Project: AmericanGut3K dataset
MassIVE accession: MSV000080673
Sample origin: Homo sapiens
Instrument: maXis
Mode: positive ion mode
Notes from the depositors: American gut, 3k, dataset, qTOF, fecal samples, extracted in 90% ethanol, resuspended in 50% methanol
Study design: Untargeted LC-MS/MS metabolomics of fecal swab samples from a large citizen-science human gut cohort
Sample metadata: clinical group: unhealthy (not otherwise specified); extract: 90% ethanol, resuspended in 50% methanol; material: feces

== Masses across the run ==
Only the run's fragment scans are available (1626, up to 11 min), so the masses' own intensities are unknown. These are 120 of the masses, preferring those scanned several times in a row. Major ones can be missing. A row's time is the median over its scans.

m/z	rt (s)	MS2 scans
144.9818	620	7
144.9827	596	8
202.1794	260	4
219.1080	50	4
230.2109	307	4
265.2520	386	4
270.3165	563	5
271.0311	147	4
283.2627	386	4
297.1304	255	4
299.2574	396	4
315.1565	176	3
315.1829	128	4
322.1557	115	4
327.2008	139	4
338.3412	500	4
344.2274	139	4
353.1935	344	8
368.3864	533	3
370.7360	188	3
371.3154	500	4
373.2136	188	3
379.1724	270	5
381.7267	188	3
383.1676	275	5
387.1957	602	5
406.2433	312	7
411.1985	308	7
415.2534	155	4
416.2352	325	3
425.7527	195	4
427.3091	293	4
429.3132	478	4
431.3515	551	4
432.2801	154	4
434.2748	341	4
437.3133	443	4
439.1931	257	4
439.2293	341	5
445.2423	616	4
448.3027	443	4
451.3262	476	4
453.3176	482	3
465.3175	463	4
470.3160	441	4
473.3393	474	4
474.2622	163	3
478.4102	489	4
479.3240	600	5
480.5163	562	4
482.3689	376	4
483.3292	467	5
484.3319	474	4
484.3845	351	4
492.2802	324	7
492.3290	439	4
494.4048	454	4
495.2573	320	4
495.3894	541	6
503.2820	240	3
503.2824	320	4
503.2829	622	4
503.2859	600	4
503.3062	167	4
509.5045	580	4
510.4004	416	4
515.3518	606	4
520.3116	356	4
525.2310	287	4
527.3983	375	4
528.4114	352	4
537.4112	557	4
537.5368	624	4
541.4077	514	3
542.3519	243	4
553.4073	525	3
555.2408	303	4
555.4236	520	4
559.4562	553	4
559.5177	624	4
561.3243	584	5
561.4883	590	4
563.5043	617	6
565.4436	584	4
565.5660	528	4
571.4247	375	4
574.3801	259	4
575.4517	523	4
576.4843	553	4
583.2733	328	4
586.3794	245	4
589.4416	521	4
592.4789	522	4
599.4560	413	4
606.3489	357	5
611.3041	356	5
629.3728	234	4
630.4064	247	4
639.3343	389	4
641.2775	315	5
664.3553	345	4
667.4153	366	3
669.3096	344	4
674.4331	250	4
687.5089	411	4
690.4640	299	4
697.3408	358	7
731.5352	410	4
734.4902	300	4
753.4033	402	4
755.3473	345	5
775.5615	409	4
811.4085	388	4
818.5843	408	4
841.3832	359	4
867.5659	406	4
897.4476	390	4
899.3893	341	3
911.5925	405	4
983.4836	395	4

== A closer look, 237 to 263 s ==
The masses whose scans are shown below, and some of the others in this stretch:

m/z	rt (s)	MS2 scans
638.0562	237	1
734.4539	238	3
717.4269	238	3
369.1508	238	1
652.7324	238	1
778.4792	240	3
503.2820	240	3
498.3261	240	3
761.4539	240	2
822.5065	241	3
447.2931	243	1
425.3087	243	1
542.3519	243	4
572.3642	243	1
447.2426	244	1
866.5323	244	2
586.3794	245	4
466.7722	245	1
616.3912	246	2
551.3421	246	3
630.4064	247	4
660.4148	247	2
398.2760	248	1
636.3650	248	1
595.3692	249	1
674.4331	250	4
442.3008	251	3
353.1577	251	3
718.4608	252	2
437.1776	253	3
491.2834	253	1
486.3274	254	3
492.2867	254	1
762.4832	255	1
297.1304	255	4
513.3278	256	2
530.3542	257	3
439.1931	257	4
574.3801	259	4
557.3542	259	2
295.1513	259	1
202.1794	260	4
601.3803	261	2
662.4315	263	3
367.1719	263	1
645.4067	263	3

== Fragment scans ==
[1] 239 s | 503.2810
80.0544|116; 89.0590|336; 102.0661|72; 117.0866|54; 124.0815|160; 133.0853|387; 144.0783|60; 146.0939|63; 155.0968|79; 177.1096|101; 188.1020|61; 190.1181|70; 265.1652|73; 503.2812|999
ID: Best ion formula, uncertain: C23H44NaO10+. Another ion of the same compound would help confirm this.

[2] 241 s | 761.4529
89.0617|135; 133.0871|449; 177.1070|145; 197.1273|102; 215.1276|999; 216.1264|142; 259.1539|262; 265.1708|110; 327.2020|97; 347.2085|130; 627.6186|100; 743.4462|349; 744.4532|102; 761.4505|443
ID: Composition C35H69O17+; not identified further. A better scan would help confirm this.

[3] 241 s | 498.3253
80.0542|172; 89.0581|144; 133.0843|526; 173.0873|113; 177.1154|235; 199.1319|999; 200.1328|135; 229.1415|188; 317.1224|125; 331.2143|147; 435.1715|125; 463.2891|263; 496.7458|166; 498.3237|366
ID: Best ion formula, uncertain: C23H48NO10+. A better scan would help confirm this.

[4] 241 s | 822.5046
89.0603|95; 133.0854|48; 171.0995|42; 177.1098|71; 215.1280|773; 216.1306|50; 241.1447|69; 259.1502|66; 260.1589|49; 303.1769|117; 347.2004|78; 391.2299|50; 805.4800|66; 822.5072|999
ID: C37H76NO18+; most likely C37H72O18 as [M+NH4]+. No structure assigned.
Candidates for C37H72O18 [M+NH4]+, with the chance of each: 0.19 O=C(O)CCCCCCCC(=O)OCCOCCOCCOCCOCCOCCOCCOCCOCCOCCOCCOCCOCCOCCO (in silico); 0.81 something else
Peak formulas, by exact mass: 89.0603 = C4H9O2+; 133.0854 = C6H13O3+; 215.1280 = C11H19O4+; 347.2004 = C24H27O2+; 391.2299 = C19H35O8+; 805.4800 = C37H73O18+; 822.5072 = precursor

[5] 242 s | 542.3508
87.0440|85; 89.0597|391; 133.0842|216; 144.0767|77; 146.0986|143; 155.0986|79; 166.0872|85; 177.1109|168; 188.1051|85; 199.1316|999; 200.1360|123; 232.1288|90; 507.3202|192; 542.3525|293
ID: Best ion formula, uncertain: C25H52NO11+.
Peak formulas, by exact mass: 87.0440 = C4H7O2+; 89.0597 = C4H9O2+; 199.1316 = C11H19O3+; 542.3525 = precursor

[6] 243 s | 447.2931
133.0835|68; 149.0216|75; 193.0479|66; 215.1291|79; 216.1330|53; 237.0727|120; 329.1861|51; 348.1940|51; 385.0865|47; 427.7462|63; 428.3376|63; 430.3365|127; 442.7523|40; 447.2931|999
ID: Best ion formula, uncertain: C21H44NaO8+. Another ion of the same compound would help confirm this.

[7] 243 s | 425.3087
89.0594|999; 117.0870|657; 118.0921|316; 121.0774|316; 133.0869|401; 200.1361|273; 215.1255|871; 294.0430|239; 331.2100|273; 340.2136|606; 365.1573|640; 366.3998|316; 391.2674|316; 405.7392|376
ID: Best ion formula, uncertain: C21H45O8+. A better scan would help confirm this.

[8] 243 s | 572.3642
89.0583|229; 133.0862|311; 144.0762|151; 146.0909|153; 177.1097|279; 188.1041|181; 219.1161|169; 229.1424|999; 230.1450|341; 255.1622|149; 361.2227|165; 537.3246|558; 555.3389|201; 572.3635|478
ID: Best ion formula, uncertain: C26H54NO12+. A better scan would help confirm this.
Peak formulas, by exact mass: 133.0862 = C6H13O3+; 219.1161 = C17H15+; 229.1424 = C12H21O4+; 255.1622 = C17H21NO+•; 537.3246 = C26H49O11+; 555.3389 = C26H51O12+; 572.3635 = precursor

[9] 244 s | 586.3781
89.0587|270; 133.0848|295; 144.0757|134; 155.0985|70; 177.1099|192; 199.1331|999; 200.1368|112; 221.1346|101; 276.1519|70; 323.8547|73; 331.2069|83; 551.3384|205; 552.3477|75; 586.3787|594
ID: C27H56NO12+; most likely C27H52O12 as [M+NH4]+. No structure assigned. A better scan would help confirm this.
Peak formulas, by exact mass: 89.0587 = C4H9O2+; 133.0848 = C6H13O3+; 199.1331 = C11H19O3+; 551.3384 = C27H51O11+; 586.3787 = precursor

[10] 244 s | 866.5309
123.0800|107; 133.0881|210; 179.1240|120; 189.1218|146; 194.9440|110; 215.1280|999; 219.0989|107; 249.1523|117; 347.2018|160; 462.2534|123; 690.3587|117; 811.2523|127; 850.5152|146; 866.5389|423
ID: Composition C39H80NO19+; not identified further. A better scan would help confirm this.
Peak formulas, by exact mass: 123.0800 = C8H11O+; 215.1280 = C11H19O4+; 347.2018 = C24H27O2+; 462.2534 = C18H40NO12+; 866.5389 = precursor

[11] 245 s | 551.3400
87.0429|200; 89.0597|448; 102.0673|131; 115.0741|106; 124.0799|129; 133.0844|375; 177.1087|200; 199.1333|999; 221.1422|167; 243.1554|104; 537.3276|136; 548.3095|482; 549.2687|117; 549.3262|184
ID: Appears at about the same time as scan 9, and together they fit one molecule, C27H52O12, as [M+NH4]+ there and [M+H-H2O]+ here. From this scan alone: Small ions: 89.0597 C4H9O2+, 87.0429 C4H7O2+. Often a marker: 89.0597 (polyethylene glycol unit); isomers are possible. Formula: undetermined. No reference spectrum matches.

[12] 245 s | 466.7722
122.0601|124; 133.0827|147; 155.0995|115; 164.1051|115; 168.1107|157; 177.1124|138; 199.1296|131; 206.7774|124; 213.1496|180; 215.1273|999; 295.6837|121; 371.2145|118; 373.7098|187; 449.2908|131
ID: Small ions: 122.0601 C7H8NO+. Formula: undetermined. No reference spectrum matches.

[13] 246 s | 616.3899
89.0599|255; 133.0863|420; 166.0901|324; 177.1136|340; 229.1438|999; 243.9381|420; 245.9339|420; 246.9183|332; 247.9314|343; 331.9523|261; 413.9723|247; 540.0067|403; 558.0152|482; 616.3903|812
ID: Best ion formula, uncertain: C28H58NO13+. A better scan would help confirm this. Some main peaks are unassigned, so the spectrum may be mixed.

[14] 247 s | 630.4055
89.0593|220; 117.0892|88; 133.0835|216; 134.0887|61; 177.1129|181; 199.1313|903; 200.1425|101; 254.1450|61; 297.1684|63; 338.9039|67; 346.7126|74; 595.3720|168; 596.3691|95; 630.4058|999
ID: C29H60NO13+; most likely C29H56O13 as [M+NH4]+. No structure assigned. A better scan would help confirm this.
Peak formulas, by exact mass: 89.0593 = C4H9O2+; 199.1313 = C11H19O3+; 200.1425 = C14H18N+; 297.1684 = C16H25O5+; 630.4058 = precursor

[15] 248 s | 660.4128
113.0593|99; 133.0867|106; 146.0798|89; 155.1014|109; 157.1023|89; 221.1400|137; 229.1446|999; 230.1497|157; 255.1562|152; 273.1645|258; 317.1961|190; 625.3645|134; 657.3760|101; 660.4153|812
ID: Best ion formula, uncertain: C30H62NO14+. A better scan would help confirm this.
Peak formulas, by exact mass: 113.0593 = C6H9O2+; 133.0867 = C6H13O3+; 146.0798 = C6H12NO3+; 221.1400 = C13H19NO2+•; 229.1446 = C15H19NO+•; 273.1645 = C21H21+; 317.1961 = C16H29O6+; 660.4153 = precursor

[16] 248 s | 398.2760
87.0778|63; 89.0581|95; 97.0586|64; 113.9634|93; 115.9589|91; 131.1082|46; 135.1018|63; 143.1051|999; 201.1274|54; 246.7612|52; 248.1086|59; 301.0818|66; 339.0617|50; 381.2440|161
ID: Best ion formula, uncertain: C18H40NO8+. A better scan would help confirm this. Some main peaks are unassigned, so the spectrum may be mixed.

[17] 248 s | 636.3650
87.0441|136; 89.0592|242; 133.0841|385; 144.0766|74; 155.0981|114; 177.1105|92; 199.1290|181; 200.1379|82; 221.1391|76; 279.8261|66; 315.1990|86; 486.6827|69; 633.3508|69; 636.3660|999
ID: Best ion formula, uncertain: C32H56NNaO8P+. Another ion of the same compound would help confirm this.

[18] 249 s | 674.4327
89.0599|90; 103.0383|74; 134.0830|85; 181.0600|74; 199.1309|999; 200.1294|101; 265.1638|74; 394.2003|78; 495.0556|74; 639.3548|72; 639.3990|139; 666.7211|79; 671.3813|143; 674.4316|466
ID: Best ion formula, uncertain: C31H64NO14+. A better scan would help confirm this.

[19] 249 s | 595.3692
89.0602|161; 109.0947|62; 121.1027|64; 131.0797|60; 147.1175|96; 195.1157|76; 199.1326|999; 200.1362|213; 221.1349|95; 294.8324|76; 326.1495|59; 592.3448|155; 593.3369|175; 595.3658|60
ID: Appears at about the same time as scan 14, and the two masses fit one molecule, C29H56O13, as [M+NH4]+ there and [M+H-H2O]+ here. Without that clue: Small ions: 147.1175 C11H15+, 89.0602 C4H9O2+. Often a marker: 89.0602 (polyethylene glycol unit); isomers are possible. Formula: undetermined. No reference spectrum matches.

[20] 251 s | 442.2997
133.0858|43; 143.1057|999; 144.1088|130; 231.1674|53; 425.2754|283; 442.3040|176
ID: Best ion formula, uncertain: C20H44NO9+. Another ion of the same compound would help confirm this.
Peak formulas, by exact mass: 133.0858 = C6H13O3+; 143.1057 = C8H15O2+; 425.2754 = C20H41O9+; 442.3040 = precursor

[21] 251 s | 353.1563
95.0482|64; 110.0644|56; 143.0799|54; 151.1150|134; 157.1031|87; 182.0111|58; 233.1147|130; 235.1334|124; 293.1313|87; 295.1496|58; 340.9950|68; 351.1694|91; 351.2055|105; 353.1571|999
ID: Composition C16H26NaO7+; not identified further. A better scan would help confirm this.

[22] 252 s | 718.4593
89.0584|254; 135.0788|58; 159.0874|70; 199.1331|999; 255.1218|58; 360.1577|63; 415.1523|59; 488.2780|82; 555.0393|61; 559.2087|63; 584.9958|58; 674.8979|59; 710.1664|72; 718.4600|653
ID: Best ion formula, uncertain: C33H68NO15+. A better scan would help confirm this.
Peak formulas, by exact mass: 199.1331 = C11H19O3+; 255.1218 = C13H19O5+; 360.1577 = C23H22NO3+; 718.4600 = precursor

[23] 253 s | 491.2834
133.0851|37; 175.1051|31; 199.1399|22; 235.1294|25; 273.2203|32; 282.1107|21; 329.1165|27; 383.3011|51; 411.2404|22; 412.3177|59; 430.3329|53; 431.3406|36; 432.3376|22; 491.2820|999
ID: Composition C22H44NaO10+; not identified further. Another ion of the same compound would help confirm this.

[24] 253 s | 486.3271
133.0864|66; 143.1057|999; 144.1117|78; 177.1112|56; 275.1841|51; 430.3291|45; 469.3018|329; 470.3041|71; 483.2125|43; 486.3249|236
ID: Best ion formula, uncertain: C22H48NO10+. Another ion of the same compound would help confirm this.
Peak formulas, by exact mass: 133.0864 = C6H13O3+; 143.1057 = C8H15O2+; 469.3018 = C22H45O10+; 486.3249 = precursor

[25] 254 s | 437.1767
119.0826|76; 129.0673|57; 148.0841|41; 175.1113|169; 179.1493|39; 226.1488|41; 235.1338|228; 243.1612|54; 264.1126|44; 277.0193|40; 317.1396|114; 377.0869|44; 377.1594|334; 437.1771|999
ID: Composition C20H30NaO9+; not identified further. A better scan would help confirm this.
Peak formulas, by exact mass: 175.1113 = C12H15O+; 235.1338 = C14H19O3+; 264.1126 = C18H16O2+•; 317.1396 = C18H21O5+; 377.1594 = C20H25O7+; 437.1771 = precursor

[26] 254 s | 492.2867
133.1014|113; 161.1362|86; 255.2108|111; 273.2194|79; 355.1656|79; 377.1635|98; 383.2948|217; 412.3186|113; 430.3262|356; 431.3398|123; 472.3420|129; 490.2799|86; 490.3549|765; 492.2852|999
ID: Losses from the precursor: HPO3 to 412.3186. Small ions: 133.1014 C10H13+. Formula: undetermined. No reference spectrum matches.

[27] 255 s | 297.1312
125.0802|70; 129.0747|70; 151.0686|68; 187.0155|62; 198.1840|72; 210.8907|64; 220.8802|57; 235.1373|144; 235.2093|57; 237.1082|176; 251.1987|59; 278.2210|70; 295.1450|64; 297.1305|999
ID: Best ion formula, uncertain: C13H22NaO6+. A better scan would help confirm this.

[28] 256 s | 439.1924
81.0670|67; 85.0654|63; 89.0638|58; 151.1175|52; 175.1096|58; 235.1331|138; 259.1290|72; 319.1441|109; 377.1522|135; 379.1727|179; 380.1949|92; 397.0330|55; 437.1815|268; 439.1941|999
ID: Best ion formula, uncertain: C20H32NaO9+. A better scan would help confirm this.

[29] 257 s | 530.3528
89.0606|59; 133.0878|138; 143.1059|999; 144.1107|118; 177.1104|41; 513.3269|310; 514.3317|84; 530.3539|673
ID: C24H52NO11+; most likely C24H48O11 as [M+NH4]+. No structure assigned. Class: Fatty Acyls. A better scan would help confirm this.
Candidates for C24H48O11 [M+NH4]+, with the chance of each: 0.39 CCCCCC(=O)OCCOCCOCCOCCOCCOCCOCCOCCOCCO; 0.06 CCC(C)CC(=O)OCCOCCOCCOCCOCCOCCOCCOCCOCCO (in silico); 0.55 something else
Peak formulas, by exact mass: 143.1059 = C8H15O2+; 513.3269 = C24H49O11+; 530.3539 = precursor

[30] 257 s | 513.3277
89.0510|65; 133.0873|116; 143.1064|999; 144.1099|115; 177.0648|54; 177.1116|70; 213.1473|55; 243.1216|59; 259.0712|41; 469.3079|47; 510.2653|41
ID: Appears at about the same time as scan 29, and the two masses fit one molecule, C24H48O11, as [M+NH4]+ there and [M+H]+ here. That would make the ion C24H49O11+.
Candidates for C24H48O11 [M+H]+, with the chance of each: 0.10 CCC(C)(C)C(=O)OCCOCCOCCOCCOCCOCCOCCOCCOCCO; 0.03 CCCCOCC1(OCCOCCO)COCCOCCOCCOCCOCCOCCOC1; 0.03 CCCCCC(=O)OCCOCCOCCOCCOCCOCCOCCOCCOCCO; 0.84 something else
Peak formulas, by exact mass: 143.1064 = C8H15O2+; 213.1473 = C12H21O3+; 243.1216 = C12H19O5+

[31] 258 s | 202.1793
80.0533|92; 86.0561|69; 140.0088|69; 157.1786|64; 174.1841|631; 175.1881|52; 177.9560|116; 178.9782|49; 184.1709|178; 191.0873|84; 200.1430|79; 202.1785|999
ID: Best ion formula, uncertain: C11H24NO2+.

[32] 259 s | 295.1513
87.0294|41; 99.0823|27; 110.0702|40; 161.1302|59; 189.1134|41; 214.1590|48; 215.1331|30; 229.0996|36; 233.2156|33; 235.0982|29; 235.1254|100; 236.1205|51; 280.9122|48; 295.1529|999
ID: Best ion formula, uncertain: C14H24NaO5+. A better scan would help confirm this.

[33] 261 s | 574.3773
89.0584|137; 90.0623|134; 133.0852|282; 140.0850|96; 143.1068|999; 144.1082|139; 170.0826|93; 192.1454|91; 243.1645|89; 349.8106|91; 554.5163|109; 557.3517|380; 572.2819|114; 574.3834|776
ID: Losses from the precursor: NH3 to 557.3517. Small ions: 143.1068 C8H15O2+. Formula: undetermined. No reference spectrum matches.

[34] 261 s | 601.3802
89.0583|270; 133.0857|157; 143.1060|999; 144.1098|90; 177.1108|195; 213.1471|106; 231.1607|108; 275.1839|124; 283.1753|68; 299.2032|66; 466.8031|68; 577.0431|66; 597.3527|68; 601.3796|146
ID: Best ion formula, uncertain: C28H57O13+.
Peak formulas, by exact mass: 133.0857 = C6H13O3+; 143.1060 = C8H15O2+; 213.1471 = C12H21O3+; 275.1839 = C14H27O5+; 283.1753 = C12H27O7+; 601.3796 = precursor

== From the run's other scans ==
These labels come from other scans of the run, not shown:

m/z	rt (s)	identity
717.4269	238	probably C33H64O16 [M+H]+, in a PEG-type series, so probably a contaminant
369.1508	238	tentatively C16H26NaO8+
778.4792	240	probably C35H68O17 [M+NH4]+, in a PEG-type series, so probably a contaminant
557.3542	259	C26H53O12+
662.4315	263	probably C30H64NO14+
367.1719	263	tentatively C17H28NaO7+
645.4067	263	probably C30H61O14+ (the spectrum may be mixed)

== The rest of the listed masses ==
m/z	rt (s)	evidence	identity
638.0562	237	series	likely an ethoxylated polymer, in a series 44.026 Da apart in neutral mass
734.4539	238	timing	probably [M+NH4]+ of the molecule that gives 717.4269 (C33H64O16), in a PEG-type series, so probably a contaminant
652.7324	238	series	likely an ethoxylated polymer, in a series 44.026 Da apart in neutral mass
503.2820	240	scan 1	tentatively C23H44NaO10+
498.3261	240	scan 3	tentatively C23H48NO10+, in a PEG-type series, so probably a contaminant
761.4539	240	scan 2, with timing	probably [M+H]+ of the molecule that gives 778.4792 (C35H68O17), in a PEG-type series, so probably a contaminant
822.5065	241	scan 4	probably C37H72O18 [M+NH4]+, in a PEG-type series, so probably a contaminant
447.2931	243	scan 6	tentatively C21H44NaO8+
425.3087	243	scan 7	tentatively C21H45O8+
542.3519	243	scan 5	tentatively C25H52NO11+, in a PEG-type series, so probably a contaminant
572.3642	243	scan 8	tentatively C26H54NO12+
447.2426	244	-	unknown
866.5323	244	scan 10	probably C39H80NO19+, in a PEG-type series, so probably a contaminant
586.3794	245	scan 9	probably C27H52O12 [M+NH4]+, in a PEG-type series, so probably a contaminant
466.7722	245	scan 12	unknown
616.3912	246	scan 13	tentatively C28H58NO13+ (the spectrum may be mixed)
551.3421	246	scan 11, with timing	probably [M+H-H2O]+ of the molecule that gives 586.3794 (C27H52O12), in a PEG-type series, so probably a contaminant
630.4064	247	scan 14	probably C29H56O13 [M+NH4]+, in a PEG-type series, so probably a contaminant
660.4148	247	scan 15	tentatively C30H62NO14+
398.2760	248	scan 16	tentatively C18H40NO8+ (the spectrum may be mixed), in a PEG-type series, so probably a contaminant
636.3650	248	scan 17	tentatively C32H56NNaO8P+
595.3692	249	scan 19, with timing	probably [M+H-H2O]+ of the molecule that gives 630.4064 (C29H56O13), in a PEG-type series, so probably a contaminant
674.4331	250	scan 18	tentatively C31H64NO14+, in a PEG-type series, so probably a contaminant
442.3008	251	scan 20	tentatively C20H44NO9+, in a PEG-type series, so probably a contaminant
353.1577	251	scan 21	probably C16H26NaO7+
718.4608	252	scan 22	tentatively C33H68NO15+, in a PEG-type series, so probably a contaminant
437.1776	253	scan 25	probably C20H30NaO9+
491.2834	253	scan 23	probably C22H44NaO10+
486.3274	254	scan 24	tentatively C22H48NO10+, in a PEG-type series, so probably a contaminant
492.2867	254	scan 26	unknown
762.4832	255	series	likely an ethoxylated polymer, in a series 44.026 Da apart in neutral mass
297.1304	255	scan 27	tentatively C13H22NaO6+
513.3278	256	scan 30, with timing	probably [M+H]+ of the molecule that gives 530.3542 (C24H48O11), in a PEG-type series, so probably a contaminant
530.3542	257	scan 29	probably C24H48O11 [M+NH4]+, in a PEG-type series, so probably a contaminant
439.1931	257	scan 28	tentatively C20H32NaO9+
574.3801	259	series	likely an ethoxylated polymer, in a series 44.026 Da apart in neutral mass
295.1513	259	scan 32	tentatively C14H24NaO5+
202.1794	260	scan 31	tentatively C11H24NO2+
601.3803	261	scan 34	tentatively C28H57O13+

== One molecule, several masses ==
- At 238 s, 2 masses probably come from one molecule, C33H64O16, in a PEG-type series, so probably a contaminant: 717.4269 [M+H]+ and 734.4539 [M+NH4]+.
- At 240 s, 2 masses probably come from one molecule, C35H68O17, in a PEG-type series, so probably a contaminant: 778.4792 [M+NH4]+ and 761.4539 [M+H]+.
- At 245 s, 2 masses probably come from one molecule, C27H52O12, in a PEG-type series, so probably a contaminant: 586.3794 [M+NH4]+ and 551.3421 [M+H-H2O]+.
- At 247 s, 2 masses probably come from one molecule, C29H56O13, in a PEG-type series, so probably a contaminant: 630.4064 [M+NH4]+ and 595.3692 [M+H-H2O]+.
- At 257 s, 2 masses probably come from one molecule, C24H48O11, in a PEG-type series, so probably a contaminant: 530.3542 [M+NH4]+ and 513.3278 [M+H]+.